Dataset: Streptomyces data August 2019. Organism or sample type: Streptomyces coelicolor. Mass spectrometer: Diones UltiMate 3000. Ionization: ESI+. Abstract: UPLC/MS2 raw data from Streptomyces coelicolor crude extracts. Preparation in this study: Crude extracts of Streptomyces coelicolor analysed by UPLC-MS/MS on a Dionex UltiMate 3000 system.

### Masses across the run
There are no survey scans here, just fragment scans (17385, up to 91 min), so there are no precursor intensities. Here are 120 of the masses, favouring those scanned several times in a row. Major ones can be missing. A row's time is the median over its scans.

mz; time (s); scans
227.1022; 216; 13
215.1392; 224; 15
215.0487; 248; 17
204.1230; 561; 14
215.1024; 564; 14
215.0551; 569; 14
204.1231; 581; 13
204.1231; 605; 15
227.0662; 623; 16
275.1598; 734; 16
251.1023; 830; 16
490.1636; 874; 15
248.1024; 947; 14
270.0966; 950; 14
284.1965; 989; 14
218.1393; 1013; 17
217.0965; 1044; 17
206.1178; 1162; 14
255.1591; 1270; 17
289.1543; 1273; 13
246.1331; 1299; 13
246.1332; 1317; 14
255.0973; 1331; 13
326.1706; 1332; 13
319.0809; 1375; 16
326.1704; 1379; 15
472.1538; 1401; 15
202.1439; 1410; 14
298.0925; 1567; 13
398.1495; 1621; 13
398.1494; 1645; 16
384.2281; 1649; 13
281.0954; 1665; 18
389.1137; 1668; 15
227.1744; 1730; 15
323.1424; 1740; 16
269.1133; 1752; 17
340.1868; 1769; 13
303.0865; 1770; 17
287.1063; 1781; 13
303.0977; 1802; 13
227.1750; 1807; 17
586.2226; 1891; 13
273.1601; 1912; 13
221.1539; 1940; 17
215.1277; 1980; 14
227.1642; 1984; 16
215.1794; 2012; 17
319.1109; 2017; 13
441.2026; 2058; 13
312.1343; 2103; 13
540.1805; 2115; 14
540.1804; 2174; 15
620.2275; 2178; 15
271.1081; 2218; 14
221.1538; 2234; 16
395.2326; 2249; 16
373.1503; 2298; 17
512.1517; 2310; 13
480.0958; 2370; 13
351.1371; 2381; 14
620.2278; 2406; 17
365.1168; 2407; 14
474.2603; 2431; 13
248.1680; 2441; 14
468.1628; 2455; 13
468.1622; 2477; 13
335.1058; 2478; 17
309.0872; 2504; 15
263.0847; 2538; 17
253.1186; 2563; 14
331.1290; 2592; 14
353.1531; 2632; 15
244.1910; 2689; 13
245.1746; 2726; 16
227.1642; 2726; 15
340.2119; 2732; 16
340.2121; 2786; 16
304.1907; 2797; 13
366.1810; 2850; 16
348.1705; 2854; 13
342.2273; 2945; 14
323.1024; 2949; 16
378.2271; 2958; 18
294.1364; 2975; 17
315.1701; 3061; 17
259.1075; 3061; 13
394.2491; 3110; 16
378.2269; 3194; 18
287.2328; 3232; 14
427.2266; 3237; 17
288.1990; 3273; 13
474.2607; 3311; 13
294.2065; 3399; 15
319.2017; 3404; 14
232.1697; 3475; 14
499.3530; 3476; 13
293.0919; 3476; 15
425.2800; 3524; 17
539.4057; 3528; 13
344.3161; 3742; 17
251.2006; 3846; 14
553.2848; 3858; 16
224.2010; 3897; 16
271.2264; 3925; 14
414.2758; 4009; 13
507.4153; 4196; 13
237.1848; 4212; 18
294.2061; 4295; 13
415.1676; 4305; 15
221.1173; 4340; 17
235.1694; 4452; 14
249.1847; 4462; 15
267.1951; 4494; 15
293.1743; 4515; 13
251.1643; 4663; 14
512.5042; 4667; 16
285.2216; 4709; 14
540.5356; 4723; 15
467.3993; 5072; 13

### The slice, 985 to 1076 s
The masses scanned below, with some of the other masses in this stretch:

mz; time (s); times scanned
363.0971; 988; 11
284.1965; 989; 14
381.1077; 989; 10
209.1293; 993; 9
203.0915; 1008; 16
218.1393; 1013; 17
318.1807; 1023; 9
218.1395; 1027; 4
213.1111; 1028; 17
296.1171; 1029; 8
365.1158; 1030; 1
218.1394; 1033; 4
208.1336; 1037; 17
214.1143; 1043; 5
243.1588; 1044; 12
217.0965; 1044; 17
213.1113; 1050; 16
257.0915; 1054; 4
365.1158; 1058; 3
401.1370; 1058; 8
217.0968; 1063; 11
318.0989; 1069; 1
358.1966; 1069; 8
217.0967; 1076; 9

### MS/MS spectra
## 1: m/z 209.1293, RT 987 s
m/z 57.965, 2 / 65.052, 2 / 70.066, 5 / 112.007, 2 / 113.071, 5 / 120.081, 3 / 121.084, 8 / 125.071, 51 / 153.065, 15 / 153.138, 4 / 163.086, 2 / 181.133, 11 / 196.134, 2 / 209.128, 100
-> The ion is C11H17N2O2+. (p = 0.97).
Assigned peaks:
209.128: C11H17N2O2+ (precursor)
181.133: C10H17N2O+ (loss of CO)
153.138: C9H17N2+ (loss of C2O2)
153.065: C7H9N2O2+ (loss of C4H8)
125.071: C6H9N2O+ (loss of C5H8O)
120.081: C8H10N+ (loss of C3H7NO2)
113.071: C5H9N2O+ (loss of C6H8O)
70.066: C4H8N+

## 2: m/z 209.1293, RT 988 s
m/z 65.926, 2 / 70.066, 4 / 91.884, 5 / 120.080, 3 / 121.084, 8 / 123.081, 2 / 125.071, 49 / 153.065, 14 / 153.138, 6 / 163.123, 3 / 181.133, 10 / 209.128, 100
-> The ion is C11H17N2O2+. (p = 0.97).
Assigned peaks:
209.128: C11H17N2O2+ (precursor)
181.133: C10H17N2O+ (loss of CO)
163.123: C10H15N2+ (loss of CH2O2)
153.138: C9H17N2+ (loss of C2O2)
153.065: C7H9N2O2+ (loss of C4H8)
125.071: C6H9N2O+ (loss of C5H8O)
123.081: C8H11O+ (loss of C3H6N2O)
120.080: C8H10N+ (loss of C3H7NO2)
70.066: C4H8N+

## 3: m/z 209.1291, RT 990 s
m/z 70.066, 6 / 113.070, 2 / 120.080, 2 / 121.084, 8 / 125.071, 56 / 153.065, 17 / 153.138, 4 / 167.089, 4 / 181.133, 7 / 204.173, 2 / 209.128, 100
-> The ion is C11H17N2O2+. (p = 0.97).
Assigned peaks:
209.128: C11H17N2O2+ (precursor)
181.133: C10H17N2O+ (loss of CO)
153.138: C9H17N2+ (loss of C2O2)
153.065: C7H9N2O2+ (loss of C4H8)
125.071: C6H9N2O+ (loss of C5H8O)
120.080: C8H10N+ (loss of C3H7NO2)
70.066: C4H8N+

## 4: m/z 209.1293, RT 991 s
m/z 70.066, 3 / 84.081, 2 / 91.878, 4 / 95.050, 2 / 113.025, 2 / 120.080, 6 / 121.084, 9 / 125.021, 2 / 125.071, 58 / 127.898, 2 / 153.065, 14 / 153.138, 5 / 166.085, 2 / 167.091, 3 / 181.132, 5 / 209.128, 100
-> The ion is C11H17N2O2+. (p = 0.99).
Assigned peaks:
209.128: C11H17N2O2+ (precursor)
181.132: C10H17N2O+ (loss of CO)
166.085: C9H12NO2+ (loss of C2H5N)
153.138: C9H17N2+ (loss of C2O2)
153.065: C7H9N2O2+ (loss of C4H8)
125.071: C6H9N2O+ (loss of C5H8O)
120.080: C8H10N+ (loss of C3H7NO2)
70.066: C4H8N+

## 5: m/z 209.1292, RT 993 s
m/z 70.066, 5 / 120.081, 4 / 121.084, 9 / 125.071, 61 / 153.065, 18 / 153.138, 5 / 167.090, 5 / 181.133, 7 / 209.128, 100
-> The ion is C11H17N2O2+. (p = 0.97).
Assigned peaks:
209.128: C11H17N2O2+ (precursor)
181.133: C10H17N2O+ (loss of CO)
153.138: C9H17N2+ (loss of C2O2)
153.065: C7H9N2O2+ (loss of C4H8)
125.071: C6H9N2O+ (loss of C5H8O)
120.081: C8H10N+ (loss of C3H7NO2)
70.066: C4H8N+

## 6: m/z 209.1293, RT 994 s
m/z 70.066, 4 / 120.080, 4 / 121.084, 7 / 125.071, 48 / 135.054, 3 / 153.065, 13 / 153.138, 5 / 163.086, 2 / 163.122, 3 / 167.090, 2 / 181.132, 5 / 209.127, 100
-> The ion is C11H17N2O2+. (p = 0.97).
Assigned peaks:
209.127: C11H17N2O2+ (precursor)
181.132: C10H17N2O+ (loss of CO)
163.122: C10H15N2+ (loss of CH2O2)
163.086: C9H11N2O+ (loss of C2H6O)
153.138: C9H17N2+ (loss of C2O2)
153.065: C7H9N2O2+ (loss of C4H8)
135.054: C7H7N2O+ (loss of C4H10O)
125.071: C6H9N2O+ (loss of C5H8O)
120.080: C8H10N+ (loss of C3H7NO2)
70.066: C4H8N+

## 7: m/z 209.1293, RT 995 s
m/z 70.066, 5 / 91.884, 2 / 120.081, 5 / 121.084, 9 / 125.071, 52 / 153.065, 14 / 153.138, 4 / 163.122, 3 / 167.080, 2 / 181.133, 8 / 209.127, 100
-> The ion is C11H17N2O2+. (p = 0.97).
Assigned peaks:
209.127: C11H17N2O2+ (precursor)
181.133: C10H17N2O+ (loss of CO)
163.122: C10H15N2+ (loss of CH2O2)
153.138: C9H17N2+ (loss of C2O2)
153.065: C7H9N2O2+ (loss of C4H8)
125.071: C6H9N2O+ (loss of C5H8O)
120.081: C8H10N+ (loss of C3H7NO2)
70.066: C4H8N+

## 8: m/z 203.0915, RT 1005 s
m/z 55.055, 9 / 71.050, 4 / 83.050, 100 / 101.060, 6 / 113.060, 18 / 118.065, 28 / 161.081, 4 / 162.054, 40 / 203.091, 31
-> The ion is C9H15O5+. (p = 0.96).
Structure candidates, most likely first:
0.16 CC(=O)OCC12COC(C)(OC1)OC2 as [M+H]+
0.14 CC(=O)OCC(CO)(CO)COC(C)=O as [M+H-H2O]+
0.08 [3-(acetyloxymethyl)oxetan-3-yl]methyl acetate, CC(=O)OCC1(COC(C)=O)COC1 as [M+H]+
0.62 other
Assigned peaks:
203.091: C9H15O5+ (precursor)
161.081: C7H13O4+ (loss of C2H2O)
113.060: C6H9O2+ (loss of C3H6O3)
101.060: C5H9O2+
83.050: C5H7O+
71.050: C4H7O+
55.055: C4H7+

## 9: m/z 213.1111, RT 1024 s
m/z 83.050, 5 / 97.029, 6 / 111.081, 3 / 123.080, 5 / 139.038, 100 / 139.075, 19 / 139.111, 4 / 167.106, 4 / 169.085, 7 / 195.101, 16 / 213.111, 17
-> The ion is C11H17O4+. (p = 0.97).
Assigned peaks:
213.111: C11H17O4+ (precursor)
195.101: C11H15O3+ (loss of H2O)
169.085: C9H13O3+ (loss of C2H4O)
167.106: C10H15O2+ (loss of CH2O2)
139.075: C8H11O2+ (loss of C3H6O2)
139.038: C7H7O3+ (loss of C4H10O)
123.080: C8H11O+ (loss of C3H6O3)
97.029: C5H5O2+
83.050: C5H7O+

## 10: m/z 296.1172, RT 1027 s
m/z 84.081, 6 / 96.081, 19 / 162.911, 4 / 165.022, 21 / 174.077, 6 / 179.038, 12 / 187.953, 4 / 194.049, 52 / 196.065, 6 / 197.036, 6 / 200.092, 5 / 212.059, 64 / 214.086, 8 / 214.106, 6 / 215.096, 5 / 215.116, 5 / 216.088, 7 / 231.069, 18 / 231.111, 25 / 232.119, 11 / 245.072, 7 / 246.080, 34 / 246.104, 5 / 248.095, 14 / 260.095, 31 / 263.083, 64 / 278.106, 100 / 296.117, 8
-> Ion formula probably C12H18N5O2S+. (p = 0.81).
Assigned peaks:
296.117: C12H18N5O2S+ (precursor)
278.106: C12H16N5OS+ (loss of H2O)
260.095: C12H14N5S+ (loss of 2 H2O)
248.095: C11H14N5S+ (loss of CH4O2)
246.080: C11H12N5S+
232.119: C11H14N5O+ (loss of CH4OS)
231.069: C11H11N4S+
216.088: C10H10N5O+
215.096: C8H15N4OS+ (loss of C4H3NO)
212.059: C7H10N5OS+ (loss of C5H8O)
200.092: C10H10N5+
196.065: C7H10N5S+
194.049: C7H8N5S+
179.038: C7H7N4S+
174.077: C8H8N5+
165.022: C6H5N4S+
96.081: C6H10N+
84.081: C5H10N+

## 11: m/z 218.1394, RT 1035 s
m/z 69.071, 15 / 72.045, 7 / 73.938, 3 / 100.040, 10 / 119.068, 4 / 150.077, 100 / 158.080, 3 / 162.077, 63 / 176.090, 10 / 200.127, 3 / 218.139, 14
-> Ion C11H16N5+, likely [M+H]+ of C11H15N5; structure open. (p = 0.97).
Structure candidates for C11H15N5 [M+H]+, most likely first:
0.50 9-methyl-N-(3-methylbut-2-enyl)purin-6-amine, CC(C)=CCNc1ncnc2c1ncn2C
0.07 CC(C)=CCNc1ncnc2c1cnn2C
0.07 7-methyl-N-(3-methylbut-2-enyl)purin-6-amine, CC(C)=CCNc1ncnc2ncn(C)c12
0.36 other
Assigned peaks:
218.139: C11H16N5+ (precursor)
162.077: C7H8N5+ (loss of C4H8)
150.077: C6H8N5+ (loss of C5H8)
69.071: C5H9+

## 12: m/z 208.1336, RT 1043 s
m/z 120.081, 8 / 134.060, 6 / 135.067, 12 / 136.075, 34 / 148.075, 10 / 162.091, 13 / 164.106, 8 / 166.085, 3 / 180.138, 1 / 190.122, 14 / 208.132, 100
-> The ion is C12H18NO2+. (p = 1.00).
Assigned peaks:
208.132: C12H18NO2+ (precursor)
190.122: C12H16NO+ (loss of H2O)
180.138: C11H18NO+ (loss of CO)
166.085: C9H12NO2+ (loss of C3H6)
164.106: C10H14NO+ (loss of C2H4O)
162.091: C10H12NO+ (loss of C2H6O)
148.075: C9H10NO+ (loss of C3H8O)
136.075: C8H10NO+ (loss of C4H8O)
134.060: C8H8NO+ (loss of C4H10O)
120.081: C8H10N+ (loss of C4H8O2)

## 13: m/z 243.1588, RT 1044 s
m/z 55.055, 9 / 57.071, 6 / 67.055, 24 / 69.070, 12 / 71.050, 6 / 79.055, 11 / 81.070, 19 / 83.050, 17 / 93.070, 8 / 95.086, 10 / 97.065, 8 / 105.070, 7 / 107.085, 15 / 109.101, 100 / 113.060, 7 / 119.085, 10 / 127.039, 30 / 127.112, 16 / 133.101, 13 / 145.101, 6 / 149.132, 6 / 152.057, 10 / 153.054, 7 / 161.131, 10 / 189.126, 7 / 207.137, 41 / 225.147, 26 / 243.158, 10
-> Ion C13H23O4+, likely [M+H]+ of C13H22O4; structure open. (p = 0.88).
Assigned peaks:
243.158: C13H23O4+ (precursor)
225.147: C13H21O3+ (loss of H2O)
207.137: C13H19O2+ (loss of 2 H2O)
189.126: C13H17O+ (loss of 3 H2O)
161.131: C12H17+
149.132: C11H17+ (loss of C2H6O4)
145.101: C11H13+
133.101: C10H13+
127.112: C8H15O+
127.039: C6H7O3+
119.085: C9H11+
113.060: C6H9O2+
109.101: C8H13+
107.085: C8H11+
105.070: C8H9+
97.065: C6H9O+
95.086: C7H11+
93.070: C7H9+
83.050: C5H7O+
81.070: C6H9+
79.055: C6H7+
71.050: C4H7O+
69.070: C5H9+
67.055: C5H7+
57.071: C4H9+
55.055: C4H7+

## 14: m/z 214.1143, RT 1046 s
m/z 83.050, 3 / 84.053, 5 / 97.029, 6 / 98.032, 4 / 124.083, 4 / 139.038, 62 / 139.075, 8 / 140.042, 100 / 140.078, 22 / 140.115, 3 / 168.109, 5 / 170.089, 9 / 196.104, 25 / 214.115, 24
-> Ion formula probably C11H17O4+. The selected precursor is its M+1 isotope peak.

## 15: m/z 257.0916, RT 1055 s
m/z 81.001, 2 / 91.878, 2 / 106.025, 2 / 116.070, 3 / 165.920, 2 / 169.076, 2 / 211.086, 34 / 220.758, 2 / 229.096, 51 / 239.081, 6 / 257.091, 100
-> Ion C14H13N2O3+, likely [M+H]+ of C14H12N2O3; structure open. (p = 0.99).
Assigned peaks:
257.091: C14H13N2O3+ (precursor)
239.081: C14H11N2O2+ (loss of H2O)
229.096: C13H13N2O2+ (loss of CO)
211.086: C13H11N2O+ (loss of CH2O2)
169.076: C11H9N2+ (loss of C3H4O3)

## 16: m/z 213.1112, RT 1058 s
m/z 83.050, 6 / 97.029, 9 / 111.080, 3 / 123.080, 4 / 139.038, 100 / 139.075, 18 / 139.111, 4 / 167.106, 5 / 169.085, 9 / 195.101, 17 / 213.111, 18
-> Ion C11H17O4+, likely [M+H]+ of C11H16O4; structure open. (p = 0.97).
Structure candidates for C11H16O4 [M+H]+, most likely first:
0.22 Germicidin O, Cc1c(C(C)C(C)O)oc(=O)c(C)c1O
0.17 Germicidin N, CCc1c(O)cc(C(C)C(C)O)oc1=O
0.61 other
Assigned peaks:
213.111: C11H17O4+ (precursor)
195.101: C11H15O3+ (loss of H2O)
169.085: C9H13O3+ (loss of C2H4O)
167.106: C10H15O2+ (loss of CH2O2)
139.075: C8H11O2+ (loss of C3H6O2)
139.038: C7H7O3+ (loss of C4H10O)
97.029: C5H5O2+
83.050: C5H7O+

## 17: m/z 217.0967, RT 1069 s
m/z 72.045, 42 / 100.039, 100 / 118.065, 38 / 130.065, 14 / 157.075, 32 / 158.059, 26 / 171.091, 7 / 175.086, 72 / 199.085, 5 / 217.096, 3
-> The ion is C12H13N2O2+. (p = 1.00). Class: Indoles and derivatives.
Assigned peaks:
217.096: C12H13N2O2+ (precursor)
199.085: C12H11N2O+ (loss of H2O)
175.086: C10H11N2O+ (loss of C2H2O)
171.091: C11H11N2+ (loss of CH2O2)
158.059: C10H8NO+ (loss of C2H5NO)
157.075: C10H9N2+ (loss of C2H4O2)
130.065: C9H8N+ (loss of C3H5NO2)
118.065: C8H8N+ (loss of C4H5NO2)
100.039: C4H6NO2+
72.045: C3H6NO+

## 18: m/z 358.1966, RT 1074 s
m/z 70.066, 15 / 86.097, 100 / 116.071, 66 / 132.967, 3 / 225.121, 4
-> Ion C16H28N3O6+, likely [M+H]+ of C16H27N3O6; structure open. (p = 0.97). Class: Carboxylic acids and derivatives.
Structure candidates for C16H27N3O6 [M+H]+, most likely first:
0.12 CCC(C)C(NC(=O)C(CO)NC(C)=O)C(=O)N1CCCC1C(=O)O (in silico)
0.88 other
Assigned peaks:
116.071: C5H10NO2+
86.097: C5H12N+
70.066: C4H8N+

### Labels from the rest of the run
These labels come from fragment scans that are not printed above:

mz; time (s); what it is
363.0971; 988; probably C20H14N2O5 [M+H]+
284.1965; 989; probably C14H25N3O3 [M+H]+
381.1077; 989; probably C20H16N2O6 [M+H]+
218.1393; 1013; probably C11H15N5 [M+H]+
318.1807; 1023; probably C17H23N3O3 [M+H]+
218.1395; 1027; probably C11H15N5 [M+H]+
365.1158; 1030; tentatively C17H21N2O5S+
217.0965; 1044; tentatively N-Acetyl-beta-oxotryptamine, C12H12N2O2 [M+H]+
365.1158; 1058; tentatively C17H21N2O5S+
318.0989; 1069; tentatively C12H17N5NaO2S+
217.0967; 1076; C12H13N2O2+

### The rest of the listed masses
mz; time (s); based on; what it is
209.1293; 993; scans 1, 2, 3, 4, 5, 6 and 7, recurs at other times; C11H17N2O2+ (perhaps background, or a peak's tail)
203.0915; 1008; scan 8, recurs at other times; C9H15O5+ (perhaps background, or a peak's tail)
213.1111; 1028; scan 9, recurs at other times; C11H17O4+ (perhaps background, or a peak's tail)
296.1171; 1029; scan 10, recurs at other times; tentatively C12H18N5O2S+ (perhaps background, or a peak's tail)
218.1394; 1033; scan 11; probably C11H15N5 [M+H]+
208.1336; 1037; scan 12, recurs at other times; C12H18NO2+ (perhaps background, or a peak's tail)
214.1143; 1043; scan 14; perhaps an isotope peak of C11H17O4+
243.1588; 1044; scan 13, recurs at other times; probably C13H22O4 [M+H]+ (perhaps background, or a peak's tail)
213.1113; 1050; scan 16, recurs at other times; probably C11H16O4 [M+H]+ (perhaps background, or a peak's tail)
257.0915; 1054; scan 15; probably C14H12N2O3 [M+H]+
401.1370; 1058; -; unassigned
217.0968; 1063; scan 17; C12H13N2O2+
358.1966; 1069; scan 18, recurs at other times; probably C16H27N3O6 [M+H]+ (perhaps background, or a peak's tail)